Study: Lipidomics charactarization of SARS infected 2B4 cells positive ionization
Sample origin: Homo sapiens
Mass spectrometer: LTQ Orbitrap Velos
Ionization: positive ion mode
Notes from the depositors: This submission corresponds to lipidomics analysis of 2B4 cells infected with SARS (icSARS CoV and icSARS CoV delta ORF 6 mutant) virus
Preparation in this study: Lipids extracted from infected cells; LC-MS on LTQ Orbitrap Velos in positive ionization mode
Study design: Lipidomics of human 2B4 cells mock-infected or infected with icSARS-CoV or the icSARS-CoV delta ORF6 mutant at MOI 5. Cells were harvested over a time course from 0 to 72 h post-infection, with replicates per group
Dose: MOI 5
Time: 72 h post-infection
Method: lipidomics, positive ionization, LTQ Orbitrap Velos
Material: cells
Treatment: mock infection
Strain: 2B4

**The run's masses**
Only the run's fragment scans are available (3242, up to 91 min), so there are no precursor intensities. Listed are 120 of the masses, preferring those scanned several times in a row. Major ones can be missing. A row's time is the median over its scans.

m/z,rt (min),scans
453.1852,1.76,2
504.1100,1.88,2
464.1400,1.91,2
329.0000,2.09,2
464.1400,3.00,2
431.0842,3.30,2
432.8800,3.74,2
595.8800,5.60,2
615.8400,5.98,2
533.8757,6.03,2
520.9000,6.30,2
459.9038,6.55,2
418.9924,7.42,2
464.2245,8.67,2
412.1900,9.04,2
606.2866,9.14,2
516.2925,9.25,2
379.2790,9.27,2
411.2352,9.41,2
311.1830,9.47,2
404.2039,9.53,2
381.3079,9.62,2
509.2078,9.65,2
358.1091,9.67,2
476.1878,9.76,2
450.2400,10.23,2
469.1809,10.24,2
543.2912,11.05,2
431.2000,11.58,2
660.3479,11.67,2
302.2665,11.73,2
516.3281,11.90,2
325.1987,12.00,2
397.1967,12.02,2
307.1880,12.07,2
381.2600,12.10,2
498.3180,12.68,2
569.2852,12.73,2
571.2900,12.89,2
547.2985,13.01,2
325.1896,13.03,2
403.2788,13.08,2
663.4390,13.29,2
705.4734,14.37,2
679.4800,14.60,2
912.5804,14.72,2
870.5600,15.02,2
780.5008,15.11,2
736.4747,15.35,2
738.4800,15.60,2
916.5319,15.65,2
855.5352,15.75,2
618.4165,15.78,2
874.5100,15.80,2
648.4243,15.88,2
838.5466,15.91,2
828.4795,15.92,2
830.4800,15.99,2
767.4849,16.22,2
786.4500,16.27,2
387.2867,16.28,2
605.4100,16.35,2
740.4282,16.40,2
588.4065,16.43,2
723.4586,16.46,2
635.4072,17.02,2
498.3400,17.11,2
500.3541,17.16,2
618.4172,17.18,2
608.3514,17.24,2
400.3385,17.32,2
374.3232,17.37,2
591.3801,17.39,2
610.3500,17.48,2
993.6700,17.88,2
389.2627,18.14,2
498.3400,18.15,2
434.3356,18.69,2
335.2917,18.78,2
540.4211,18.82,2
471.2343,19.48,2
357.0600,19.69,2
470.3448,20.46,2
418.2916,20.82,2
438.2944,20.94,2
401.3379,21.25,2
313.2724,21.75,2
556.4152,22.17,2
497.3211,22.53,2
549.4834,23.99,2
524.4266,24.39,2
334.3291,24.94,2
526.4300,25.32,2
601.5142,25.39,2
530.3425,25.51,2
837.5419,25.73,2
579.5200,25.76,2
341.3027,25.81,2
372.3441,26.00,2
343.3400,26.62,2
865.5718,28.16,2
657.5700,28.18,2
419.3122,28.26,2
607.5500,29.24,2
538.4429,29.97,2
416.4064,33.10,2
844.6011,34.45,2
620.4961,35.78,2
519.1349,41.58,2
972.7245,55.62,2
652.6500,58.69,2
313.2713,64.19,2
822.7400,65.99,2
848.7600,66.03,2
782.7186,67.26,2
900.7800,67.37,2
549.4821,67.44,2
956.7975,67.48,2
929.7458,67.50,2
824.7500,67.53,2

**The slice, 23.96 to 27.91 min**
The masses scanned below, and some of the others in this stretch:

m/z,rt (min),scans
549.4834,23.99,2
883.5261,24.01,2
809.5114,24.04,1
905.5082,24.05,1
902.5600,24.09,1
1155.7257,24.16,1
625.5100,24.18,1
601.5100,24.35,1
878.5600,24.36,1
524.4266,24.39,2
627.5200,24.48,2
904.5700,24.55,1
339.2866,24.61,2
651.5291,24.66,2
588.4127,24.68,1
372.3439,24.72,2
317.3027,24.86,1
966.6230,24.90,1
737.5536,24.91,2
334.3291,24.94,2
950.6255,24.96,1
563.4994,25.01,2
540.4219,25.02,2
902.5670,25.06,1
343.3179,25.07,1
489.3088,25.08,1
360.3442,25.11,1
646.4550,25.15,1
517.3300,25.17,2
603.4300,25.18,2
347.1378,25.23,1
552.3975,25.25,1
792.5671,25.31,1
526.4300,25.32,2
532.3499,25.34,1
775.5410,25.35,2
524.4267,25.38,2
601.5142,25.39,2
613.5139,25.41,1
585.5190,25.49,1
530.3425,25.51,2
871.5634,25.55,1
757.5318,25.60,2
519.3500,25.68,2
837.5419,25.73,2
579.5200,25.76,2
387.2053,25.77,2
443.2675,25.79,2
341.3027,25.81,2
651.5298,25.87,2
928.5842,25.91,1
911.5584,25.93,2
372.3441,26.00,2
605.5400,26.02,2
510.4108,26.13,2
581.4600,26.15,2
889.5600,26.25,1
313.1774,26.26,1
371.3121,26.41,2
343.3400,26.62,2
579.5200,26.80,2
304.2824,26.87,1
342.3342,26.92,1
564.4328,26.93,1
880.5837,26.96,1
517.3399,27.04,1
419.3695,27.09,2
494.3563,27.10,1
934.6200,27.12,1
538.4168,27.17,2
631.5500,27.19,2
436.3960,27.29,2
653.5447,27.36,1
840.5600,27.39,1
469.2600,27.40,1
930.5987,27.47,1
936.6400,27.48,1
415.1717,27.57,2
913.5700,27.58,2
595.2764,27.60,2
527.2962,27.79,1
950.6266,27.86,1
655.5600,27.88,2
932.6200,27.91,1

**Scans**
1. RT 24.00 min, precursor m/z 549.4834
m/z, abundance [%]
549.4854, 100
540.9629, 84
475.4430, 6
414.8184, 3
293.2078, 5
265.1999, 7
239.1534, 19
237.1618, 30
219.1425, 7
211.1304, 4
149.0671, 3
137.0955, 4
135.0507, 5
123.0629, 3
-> Composition C35H65O4+; not identified further. This scan alone may not settle the call.

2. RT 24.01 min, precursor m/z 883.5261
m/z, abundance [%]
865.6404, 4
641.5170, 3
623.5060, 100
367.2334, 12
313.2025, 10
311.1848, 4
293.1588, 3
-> Probably PI 38:6, C47H79O13P, as [M+H]+. Confidence 0.82.
Peak formulas, by exact mass:
- m/z 623.5060 C34H71O9+

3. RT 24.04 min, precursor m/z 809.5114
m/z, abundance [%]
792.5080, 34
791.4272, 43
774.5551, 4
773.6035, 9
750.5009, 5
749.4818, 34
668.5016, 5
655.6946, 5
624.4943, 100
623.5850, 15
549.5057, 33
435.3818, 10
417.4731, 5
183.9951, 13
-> Ion formula probably C41H78O13P+. This scan alone may not settle the call.

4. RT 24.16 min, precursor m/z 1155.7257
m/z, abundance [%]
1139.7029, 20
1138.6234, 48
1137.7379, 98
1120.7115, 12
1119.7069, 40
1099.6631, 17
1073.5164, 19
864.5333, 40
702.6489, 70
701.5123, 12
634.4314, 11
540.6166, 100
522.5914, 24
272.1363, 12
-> Neutral losses: 2 H2O to 1119.7069, C4H8 to 1099.6631.

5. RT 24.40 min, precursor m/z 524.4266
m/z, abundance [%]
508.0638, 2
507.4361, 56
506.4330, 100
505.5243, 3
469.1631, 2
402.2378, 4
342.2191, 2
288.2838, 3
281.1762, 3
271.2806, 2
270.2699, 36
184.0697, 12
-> Ion formula probably C31H58NO5+. This scan alone may not settle the call. Much of the strong signal is not assigned to this ion.

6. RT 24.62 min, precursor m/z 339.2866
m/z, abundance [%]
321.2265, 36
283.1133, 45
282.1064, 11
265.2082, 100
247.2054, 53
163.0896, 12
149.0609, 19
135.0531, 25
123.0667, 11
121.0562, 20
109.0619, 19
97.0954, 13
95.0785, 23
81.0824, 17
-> Ion formula probably C21H39O3+. This scan alone may not settle the call. Much of the strong signal is not assigned to this ion.

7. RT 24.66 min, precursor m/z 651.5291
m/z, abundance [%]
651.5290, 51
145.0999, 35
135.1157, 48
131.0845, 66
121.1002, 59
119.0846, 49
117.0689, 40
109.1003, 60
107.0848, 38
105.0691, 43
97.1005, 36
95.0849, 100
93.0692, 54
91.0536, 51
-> Ion C43H71O4+, likely [M+H-H2O]+ of C43H72O5; structure open. Confidence 0.90. Class: Glycerolipids.
Peak formulas, by exact mass:
- m/z 91.0536 C7H7+
- m/z 93.0692 C7H9+
- m/z 95.0849 C7H11+
- m/z 97.1005 C7H13+
- m/z 105.0691 C8H9+
- m/z 107.0848 C8H11+
- m/z 109.1003 C8H13+
- m/z 117.0689 C9H9+
- m/z 119.0846 C9H11+
- m/z 121.1002 C9H13+
- m/z 131.0845 C10H11+
- m/z 135.1157 C10H15+
- m/z 145.0999 C11H13+
- m/z 651.5290 precursor

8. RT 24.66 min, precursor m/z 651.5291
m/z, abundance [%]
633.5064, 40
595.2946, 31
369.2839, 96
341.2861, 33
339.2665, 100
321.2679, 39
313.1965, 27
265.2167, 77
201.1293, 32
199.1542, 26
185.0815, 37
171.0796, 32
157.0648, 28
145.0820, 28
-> Ion formula probably C43H71O4+. This scan alone may not settle the call.

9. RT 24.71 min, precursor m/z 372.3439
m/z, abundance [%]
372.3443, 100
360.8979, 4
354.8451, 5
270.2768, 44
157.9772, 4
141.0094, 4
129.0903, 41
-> Ion formula probably C22H46NO3+. This scan alone may not settle the call. Confidence 0.89.
Peak formulas, by exact mass:
- m/z 129.0903 C7H13O2+
- m/z 270.2768 C17H36NO+ (C5H10O2 lost)
- m/z 372.3443 precursor

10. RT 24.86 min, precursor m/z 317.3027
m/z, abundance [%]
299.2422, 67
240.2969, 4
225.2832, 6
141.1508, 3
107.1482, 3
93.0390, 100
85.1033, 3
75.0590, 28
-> Ion formula probably C19H41O3+.

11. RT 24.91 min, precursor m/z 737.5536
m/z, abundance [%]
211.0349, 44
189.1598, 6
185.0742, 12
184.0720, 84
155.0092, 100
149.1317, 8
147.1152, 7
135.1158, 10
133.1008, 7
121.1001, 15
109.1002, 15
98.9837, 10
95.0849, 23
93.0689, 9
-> A weak lead: PE-Cer 40:5;O2, C42H77N2O6P, [M+H]+. Confidence 0.51.
Peak formulas, by exact mass:
- m/z 93.0689 C7H9+
- m/z 95.0849 C7H11+
- m/z 98.9837 H4O4P+
- m/z 109.1002 C8H13+
- m/z 121.1001 C9H13+
- m/z 133.1008 C10H13+
- m/z 135.1158 C10H15+
- m/z 147.1152 C11H15+
- m/z 149.1317 C11H17+
- m/z 155.0092 C3H8O5P+
- m/z 184.0720 C5H15NO4P+
- m/z 211.0349 C6H12O6P+

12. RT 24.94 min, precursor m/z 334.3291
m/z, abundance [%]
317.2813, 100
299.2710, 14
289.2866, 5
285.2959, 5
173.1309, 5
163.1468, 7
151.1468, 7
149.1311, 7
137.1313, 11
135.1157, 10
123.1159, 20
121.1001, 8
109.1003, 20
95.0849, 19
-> Fragments with one fitting formula: 123.1159 C9H15+, 121.1001 C9H13+, 109.1003 C8H13+, 95.0849 C7H11+.

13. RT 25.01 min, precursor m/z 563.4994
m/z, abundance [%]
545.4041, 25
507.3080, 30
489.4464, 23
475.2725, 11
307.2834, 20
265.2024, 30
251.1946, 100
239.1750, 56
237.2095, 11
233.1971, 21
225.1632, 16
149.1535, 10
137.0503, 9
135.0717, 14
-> Composition C36H67O4+; not identified further. This scan alone may not settle the call.

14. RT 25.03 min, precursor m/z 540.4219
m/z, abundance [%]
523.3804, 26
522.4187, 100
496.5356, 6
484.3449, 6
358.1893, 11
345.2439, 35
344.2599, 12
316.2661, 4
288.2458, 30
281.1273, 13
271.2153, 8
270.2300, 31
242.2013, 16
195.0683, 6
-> Ion formula probably C31H58NO6+.

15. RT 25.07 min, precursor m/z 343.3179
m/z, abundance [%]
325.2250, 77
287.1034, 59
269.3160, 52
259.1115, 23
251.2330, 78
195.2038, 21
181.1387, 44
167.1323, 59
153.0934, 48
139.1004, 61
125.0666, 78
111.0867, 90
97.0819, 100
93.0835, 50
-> Ion formula probably C21H43O3+. Much of the strong signal is not assigned to this ion.

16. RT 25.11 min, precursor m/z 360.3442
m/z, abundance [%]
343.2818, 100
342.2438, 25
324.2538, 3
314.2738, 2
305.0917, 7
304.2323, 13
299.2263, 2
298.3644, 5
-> Ion formula probably C21H46NO3+. Much of the strong signal is not assigned to this ion.

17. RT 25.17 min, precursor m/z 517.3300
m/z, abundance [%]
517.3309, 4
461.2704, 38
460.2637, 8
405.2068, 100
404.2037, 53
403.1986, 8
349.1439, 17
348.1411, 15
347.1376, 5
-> Tentative formulas, best first: C27H49O9+, score 0.11. Neutral losses: C4H8 to 461.2704.

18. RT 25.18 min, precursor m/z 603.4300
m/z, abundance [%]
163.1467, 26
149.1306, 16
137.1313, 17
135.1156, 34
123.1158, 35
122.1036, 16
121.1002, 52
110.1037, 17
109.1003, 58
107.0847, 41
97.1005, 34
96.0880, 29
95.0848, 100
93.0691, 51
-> Fragments with one fitting formula: 163.1467 C12H19+, 149.1306 C11H17+, 137.1313 C10H17+, 135.1156 C10H15+, 123.1158 C9H15+, 121.1002 C9H13+, 109.1003 C8H13+, 107.0847 C8H11+, 97.1005 C7H13+, 95.0848 C7H11+, 93.0691 C7H9+.

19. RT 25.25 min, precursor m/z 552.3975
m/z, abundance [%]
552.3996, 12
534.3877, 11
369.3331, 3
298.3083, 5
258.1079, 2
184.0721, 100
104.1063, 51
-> Fragments are those of a lysophosphatidylcholine. Mass fits LPC 20:0, C28H58NO7P, as [M+H]+. Branching and the place of the chain on the backbone are not determined.
Peak formulas, by exact mass:
- m/z 104.1063 C5H14NO+
- m/z 184.0721 C5H15NO4P+
- m/z 298.3083 C19H40NO+
- m/z 534.3877 C28H57NO6P+ (H2O lost)
- m/z 552.3996 precursor

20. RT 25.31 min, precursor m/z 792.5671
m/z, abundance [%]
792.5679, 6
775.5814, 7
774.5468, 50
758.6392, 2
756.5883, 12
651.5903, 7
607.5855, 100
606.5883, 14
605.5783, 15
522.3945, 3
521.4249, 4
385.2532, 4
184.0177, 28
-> Probably PS 36:0, C42H82NO10P, as [M+H]+. This scan alone may not settle the call. Confidence 0.81.
Peak formulas, by exact mass:
- m/z 651.5903 C41H79O5+ (CH4NO5P lost)
- m/z 792.5679 precursor

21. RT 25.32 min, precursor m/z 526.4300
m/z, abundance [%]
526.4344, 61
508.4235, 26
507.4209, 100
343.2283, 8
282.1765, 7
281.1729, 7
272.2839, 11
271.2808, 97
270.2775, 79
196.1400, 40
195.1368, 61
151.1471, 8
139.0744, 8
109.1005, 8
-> Fragments with one fitting formula: 151.1471 C11H19+, 109.1005 C8H13+.

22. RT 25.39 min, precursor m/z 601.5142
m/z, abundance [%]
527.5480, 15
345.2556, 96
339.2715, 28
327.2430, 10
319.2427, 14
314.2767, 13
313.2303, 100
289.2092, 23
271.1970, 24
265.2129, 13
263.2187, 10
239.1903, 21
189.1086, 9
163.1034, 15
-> Composition C39H69O4+; not identified further. This scan alone may not settle the call. Much of the strong signal is not assigned to this ion.

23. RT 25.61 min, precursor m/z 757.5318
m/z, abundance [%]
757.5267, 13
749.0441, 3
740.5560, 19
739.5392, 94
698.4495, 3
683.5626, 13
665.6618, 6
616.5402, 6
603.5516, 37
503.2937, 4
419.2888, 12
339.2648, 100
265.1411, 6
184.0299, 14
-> Ion formula probably C42H78O9P+.
Peak formulas, by exact mass:
- m/z 265.1411 C15H21O4+
- m/z 419.2888 C22H44O5P+
- m/z 603.5516 C36H75O6+ (C6H3O3P lost)
- m/z 757.5267 precursor

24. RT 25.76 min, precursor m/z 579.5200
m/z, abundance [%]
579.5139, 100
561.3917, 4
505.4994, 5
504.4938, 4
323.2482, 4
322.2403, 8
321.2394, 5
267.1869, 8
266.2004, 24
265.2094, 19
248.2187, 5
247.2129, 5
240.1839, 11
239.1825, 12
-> Ion formula probably C37H69O4+. What was isolated is the M+2 isotope of that ion.

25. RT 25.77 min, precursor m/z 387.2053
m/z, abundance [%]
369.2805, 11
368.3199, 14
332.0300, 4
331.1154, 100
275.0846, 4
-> Ion formula probably C24H32ClO2+. This scan alone may not settle the call. Much of the strong signal is not assigned to this ion.

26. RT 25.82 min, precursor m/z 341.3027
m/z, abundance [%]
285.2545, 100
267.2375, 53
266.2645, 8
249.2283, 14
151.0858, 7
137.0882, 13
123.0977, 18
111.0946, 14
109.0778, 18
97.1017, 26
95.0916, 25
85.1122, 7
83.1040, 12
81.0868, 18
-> Ion formula probably C21H41O3+. Much of the strong signal is not assigned to this ion.

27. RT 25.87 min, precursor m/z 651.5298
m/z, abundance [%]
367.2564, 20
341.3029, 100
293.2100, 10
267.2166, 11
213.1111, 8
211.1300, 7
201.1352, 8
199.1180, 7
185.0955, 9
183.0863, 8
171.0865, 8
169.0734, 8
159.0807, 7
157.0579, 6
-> Ion C43H71O4+, likely [M+H-H2O]+ of C43H72O5; structure open. Confidence 0.88. Class: Glycerolipids. This scan alone may not settle the call.
Peak formulas, by exact mass:
- m/z 185.0955 C13H13O+
- m/z 213.1111 C11H17O4+
- m/z 293.2100 C18H29O3+
- m/z 341.3029 C21H41O3+

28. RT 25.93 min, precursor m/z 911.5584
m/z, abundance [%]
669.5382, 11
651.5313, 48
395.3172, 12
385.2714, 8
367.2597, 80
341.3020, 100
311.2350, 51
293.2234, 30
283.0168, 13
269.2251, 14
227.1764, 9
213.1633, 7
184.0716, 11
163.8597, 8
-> Ion C49H84O13P+, likely [M+H]+ of C49H83O13P; structure open. Confidence 0.89. Class: Glycerophospholipids.
Peak formulas, by exact mass:
- m/z 213.1633 C16H21+
- m/z 227.1764 C17H23+
- m/z 269.2251 C20H29+
- m/z 311.2350 C22H31O+
- m/z 341.3020 C21H41O3+
- m/z 385.2714 C25H37O3+

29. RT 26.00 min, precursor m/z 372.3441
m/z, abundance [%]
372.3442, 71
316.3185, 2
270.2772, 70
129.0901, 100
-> Ion formula probably C22H46NO3+. Confidence 0.88.
Peak formulas, by exact mass:
- m/z 129.0901 C7H13O2+
- m/z 270.2772 C17H36NO+ (C5H10O2 lost)
- m/z 372.3442 precursor

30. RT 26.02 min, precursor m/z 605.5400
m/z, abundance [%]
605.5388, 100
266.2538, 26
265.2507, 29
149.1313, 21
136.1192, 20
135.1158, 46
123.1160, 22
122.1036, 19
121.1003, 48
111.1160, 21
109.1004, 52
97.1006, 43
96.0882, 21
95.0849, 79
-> Fragments with one fitting formula: 149.1313 C11H17+, 135.1158 C10H15+, 123.1160 C9H15+, 121.1003 C9H13+, 111.1160 C8H15+, 109.1004 C8H13+, 97.1006 C7H13+, 95.0849 C7H11+.

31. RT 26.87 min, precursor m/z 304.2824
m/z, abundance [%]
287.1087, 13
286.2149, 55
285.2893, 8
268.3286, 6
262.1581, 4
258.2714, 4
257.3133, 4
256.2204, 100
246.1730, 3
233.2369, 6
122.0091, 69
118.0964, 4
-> Ion formula probably C17H38NO3+. This scan alone may not settle the call. Much of the strong signal is not assigned to this ion.

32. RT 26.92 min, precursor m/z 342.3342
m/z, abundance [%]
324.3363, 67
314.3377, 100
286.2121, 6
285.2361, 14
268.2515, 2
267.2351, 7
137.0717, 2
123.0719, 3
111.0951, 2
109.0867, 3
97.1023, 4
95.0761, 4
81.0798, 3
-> Ion formula probably C21H44NO2+. This scan alone may not settle the call. Confidence 0.70.
Peak formulas, by exact mass:
- m/z 314.3377 C20H44NO+ (CO lost)

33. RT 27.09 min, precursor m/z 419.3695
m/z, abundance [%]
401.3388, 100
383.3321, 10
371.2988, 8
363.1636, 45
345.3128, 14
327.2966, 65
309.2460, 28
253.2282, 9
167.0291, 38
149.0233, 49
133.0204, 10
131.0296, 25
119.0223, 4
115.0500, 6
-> Composition C24H51O5+; not identified further. This scan alone may not settle the call. Much of the strong signal is not assigned to this ion.

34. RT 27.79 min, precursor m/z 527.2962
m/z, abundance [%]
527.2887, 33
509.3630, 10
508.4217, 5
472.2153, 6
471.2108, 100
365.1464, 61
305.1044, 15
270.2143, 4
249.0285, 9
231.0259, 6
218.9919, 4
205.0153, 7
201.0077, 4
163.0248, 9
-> Ion formula probably C31H43O7+. This scan alone may not settle the call. Much of the strong signal is not assigned to this ion.

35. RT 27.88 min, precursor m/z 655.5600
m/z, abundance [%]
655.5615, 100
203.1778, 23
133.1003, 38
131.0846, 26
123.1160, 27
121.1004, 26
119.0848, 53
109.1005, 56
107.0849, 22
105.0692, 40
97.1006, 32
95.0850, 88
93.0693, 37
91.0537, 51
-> Ion C43H75O4+, likely [M+H-H2O]+ of C43H76O5; structure open. Confidence 0.97. Class: Glycerolipids.
Peak formulas, by exact mass:
- m/z 91.0537 C7H7+
- m/z 93.0693 C7H9+
- m/z 95.0850 C7H11+
- m/z 97.1006 C7H13+
- m/z 105.0692 C8H9+
- m/z 107.0849 C8H11+
- m/z 109.1005 C8H13+
- m/z 119.0848 C9H11+
- m/z 121.1004 C9H13+
- m/z 123.1160 C9H15+
- m/z 131.0846 C10H11+
- m/z 133.1003 C10H13+
- m/z 203.1778 C15H23+
- m/z 655.5615 precursor

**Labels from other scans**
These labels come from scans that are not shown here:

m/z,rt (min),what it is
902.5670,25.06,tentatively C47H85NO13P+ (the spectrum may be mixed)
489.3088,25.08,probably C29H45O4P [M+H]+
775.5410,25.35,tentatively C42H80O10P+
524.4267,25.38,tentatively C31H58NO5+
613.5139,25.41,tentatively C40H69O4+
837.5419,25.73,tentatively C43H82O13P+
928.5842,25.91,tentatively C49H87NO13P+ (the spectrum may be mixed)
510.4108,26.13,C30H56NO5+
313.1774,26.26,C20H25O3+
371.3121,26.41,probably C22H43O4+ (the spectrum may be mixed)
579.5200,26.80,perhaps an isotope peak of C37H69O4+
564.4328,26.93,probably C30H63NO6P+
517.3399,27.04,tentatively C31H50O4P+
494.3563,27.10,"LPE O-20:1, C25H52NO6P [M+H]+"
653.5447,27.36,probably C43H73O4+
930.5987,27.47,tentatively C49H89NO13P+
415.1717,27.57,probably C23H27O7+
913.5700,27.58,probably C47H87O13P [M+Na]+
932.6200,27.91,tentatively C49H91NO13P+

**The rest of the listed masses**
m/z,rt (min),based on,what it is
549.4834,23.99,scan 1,probably C35H65O4+
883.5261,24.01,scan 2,"likely PI 38:6, C47H79O13P [M+H]+"
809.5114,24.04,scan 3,tentatively C41H78O13P+
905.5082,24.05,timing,probably [M+Na]+ of the molecule that gives 883.5261 (likely PI 38:6)
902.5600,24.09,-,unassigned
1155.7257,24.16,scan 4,unassigned
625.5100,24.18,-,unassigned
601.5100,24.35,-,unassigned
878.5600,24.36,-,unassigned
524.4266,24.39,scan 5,tentatively C31H58NO5+ (the spectrum may be mixed)
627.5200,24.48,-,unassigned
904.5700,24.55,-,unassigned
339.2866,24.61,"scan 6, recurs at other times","tentatively C21H39O3+ (the spectrum may be mixed) (perhaps background, or a peak's tail)"
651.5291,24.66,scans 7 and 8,probably C43H72O5 [M+H-H2O]+
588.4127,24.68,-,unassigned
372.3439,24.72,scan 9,tentatively C22H46NO3+
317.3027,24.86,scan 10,tentatively C19H41O3+
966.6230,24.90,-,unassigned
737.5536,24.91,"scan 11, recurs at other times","tentatively PE-Cer 40:5;O2, C42H77N2O6P [M+H]+ (perhaps background, or a peak's tail)"
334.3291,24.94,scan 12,unassigned
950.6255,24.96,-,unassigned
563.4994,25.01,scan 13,probably C36H67O4+
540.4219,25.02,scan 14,tentatively C31H58NO6+
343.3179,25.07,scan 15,tentatively C21H43O3+ (the spectrum may be mixed)
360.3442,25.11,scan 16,tentatively C21H46NO3+ (the spectrum may be mixed)
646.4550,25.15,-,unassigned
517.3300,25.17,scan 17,unassigned
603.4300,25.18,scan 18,unassigned
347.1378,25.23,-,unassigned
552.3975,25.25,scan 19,"LPC 20:0, C28H58NO7P [M+H]+"
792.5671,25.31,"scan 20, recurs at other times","likely PS 36:0, C42H82NO10P [M+H]+ (perhaps background, or a peak's tail)"
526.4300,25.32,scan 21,unassigned
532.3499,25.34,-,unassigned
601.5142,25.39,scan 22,probably C39H69O4+ (the spectrum may be mixed)
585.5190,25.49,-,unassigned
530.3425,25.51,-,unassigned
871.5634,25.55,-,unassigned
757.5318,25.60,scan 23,tentatively C42H78O9P+
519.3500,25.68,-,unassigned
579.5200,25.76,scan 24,perhaps an isotope peak of C37H69O4+
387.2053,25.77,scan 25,tentatively C24H32ClO2+ (the spectrum may be mixed)
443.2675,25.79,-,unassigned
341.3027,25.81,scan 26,tentatively C21H41O3+ (the spectrum may be mixed)
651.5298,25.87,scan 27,probably C43H72O5 [M+H-H2O]+
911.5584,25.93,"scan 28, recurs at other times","probably C49H83O13P [M+H]+ (perhaps background, or a peak's tail)"
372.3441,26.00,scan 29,tentatively C22H46NO3+
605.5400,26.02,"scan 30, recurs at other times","unassigned (perhaps background, or a peak's tail)"
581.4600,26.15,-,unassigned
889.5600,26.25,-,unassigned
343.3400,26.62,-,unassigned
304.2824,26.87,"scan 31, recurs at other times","tentatively C17H38NO3+ (the spectrum may be mixed) (perhaps background, or a peak's tail)"
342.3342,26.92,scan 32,tentatively C21H44NO2+
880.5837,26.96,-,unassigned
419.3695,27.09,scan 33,probably C24H51O5+ (the spectrum may be mixed)
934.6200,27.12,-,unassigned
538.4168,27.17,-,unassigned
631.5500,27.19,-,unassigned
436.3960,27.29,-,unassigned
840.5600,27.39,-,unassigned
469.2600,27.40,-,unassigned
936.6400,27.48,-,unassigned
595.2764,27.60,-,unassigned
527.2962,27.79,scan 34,tentatively C31H43O7+ (the spectrum may be mixed)
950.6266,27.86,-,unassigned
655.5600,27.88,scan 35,probably C43H76O5 [M+H-H2O]+

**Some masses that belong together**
- At 24.01 min, 2 masses probably come from one molecule, likely PI 38:6 (C47H79O13P): 883.5261 [M+H]+ and 905.5082 [M+Na]+.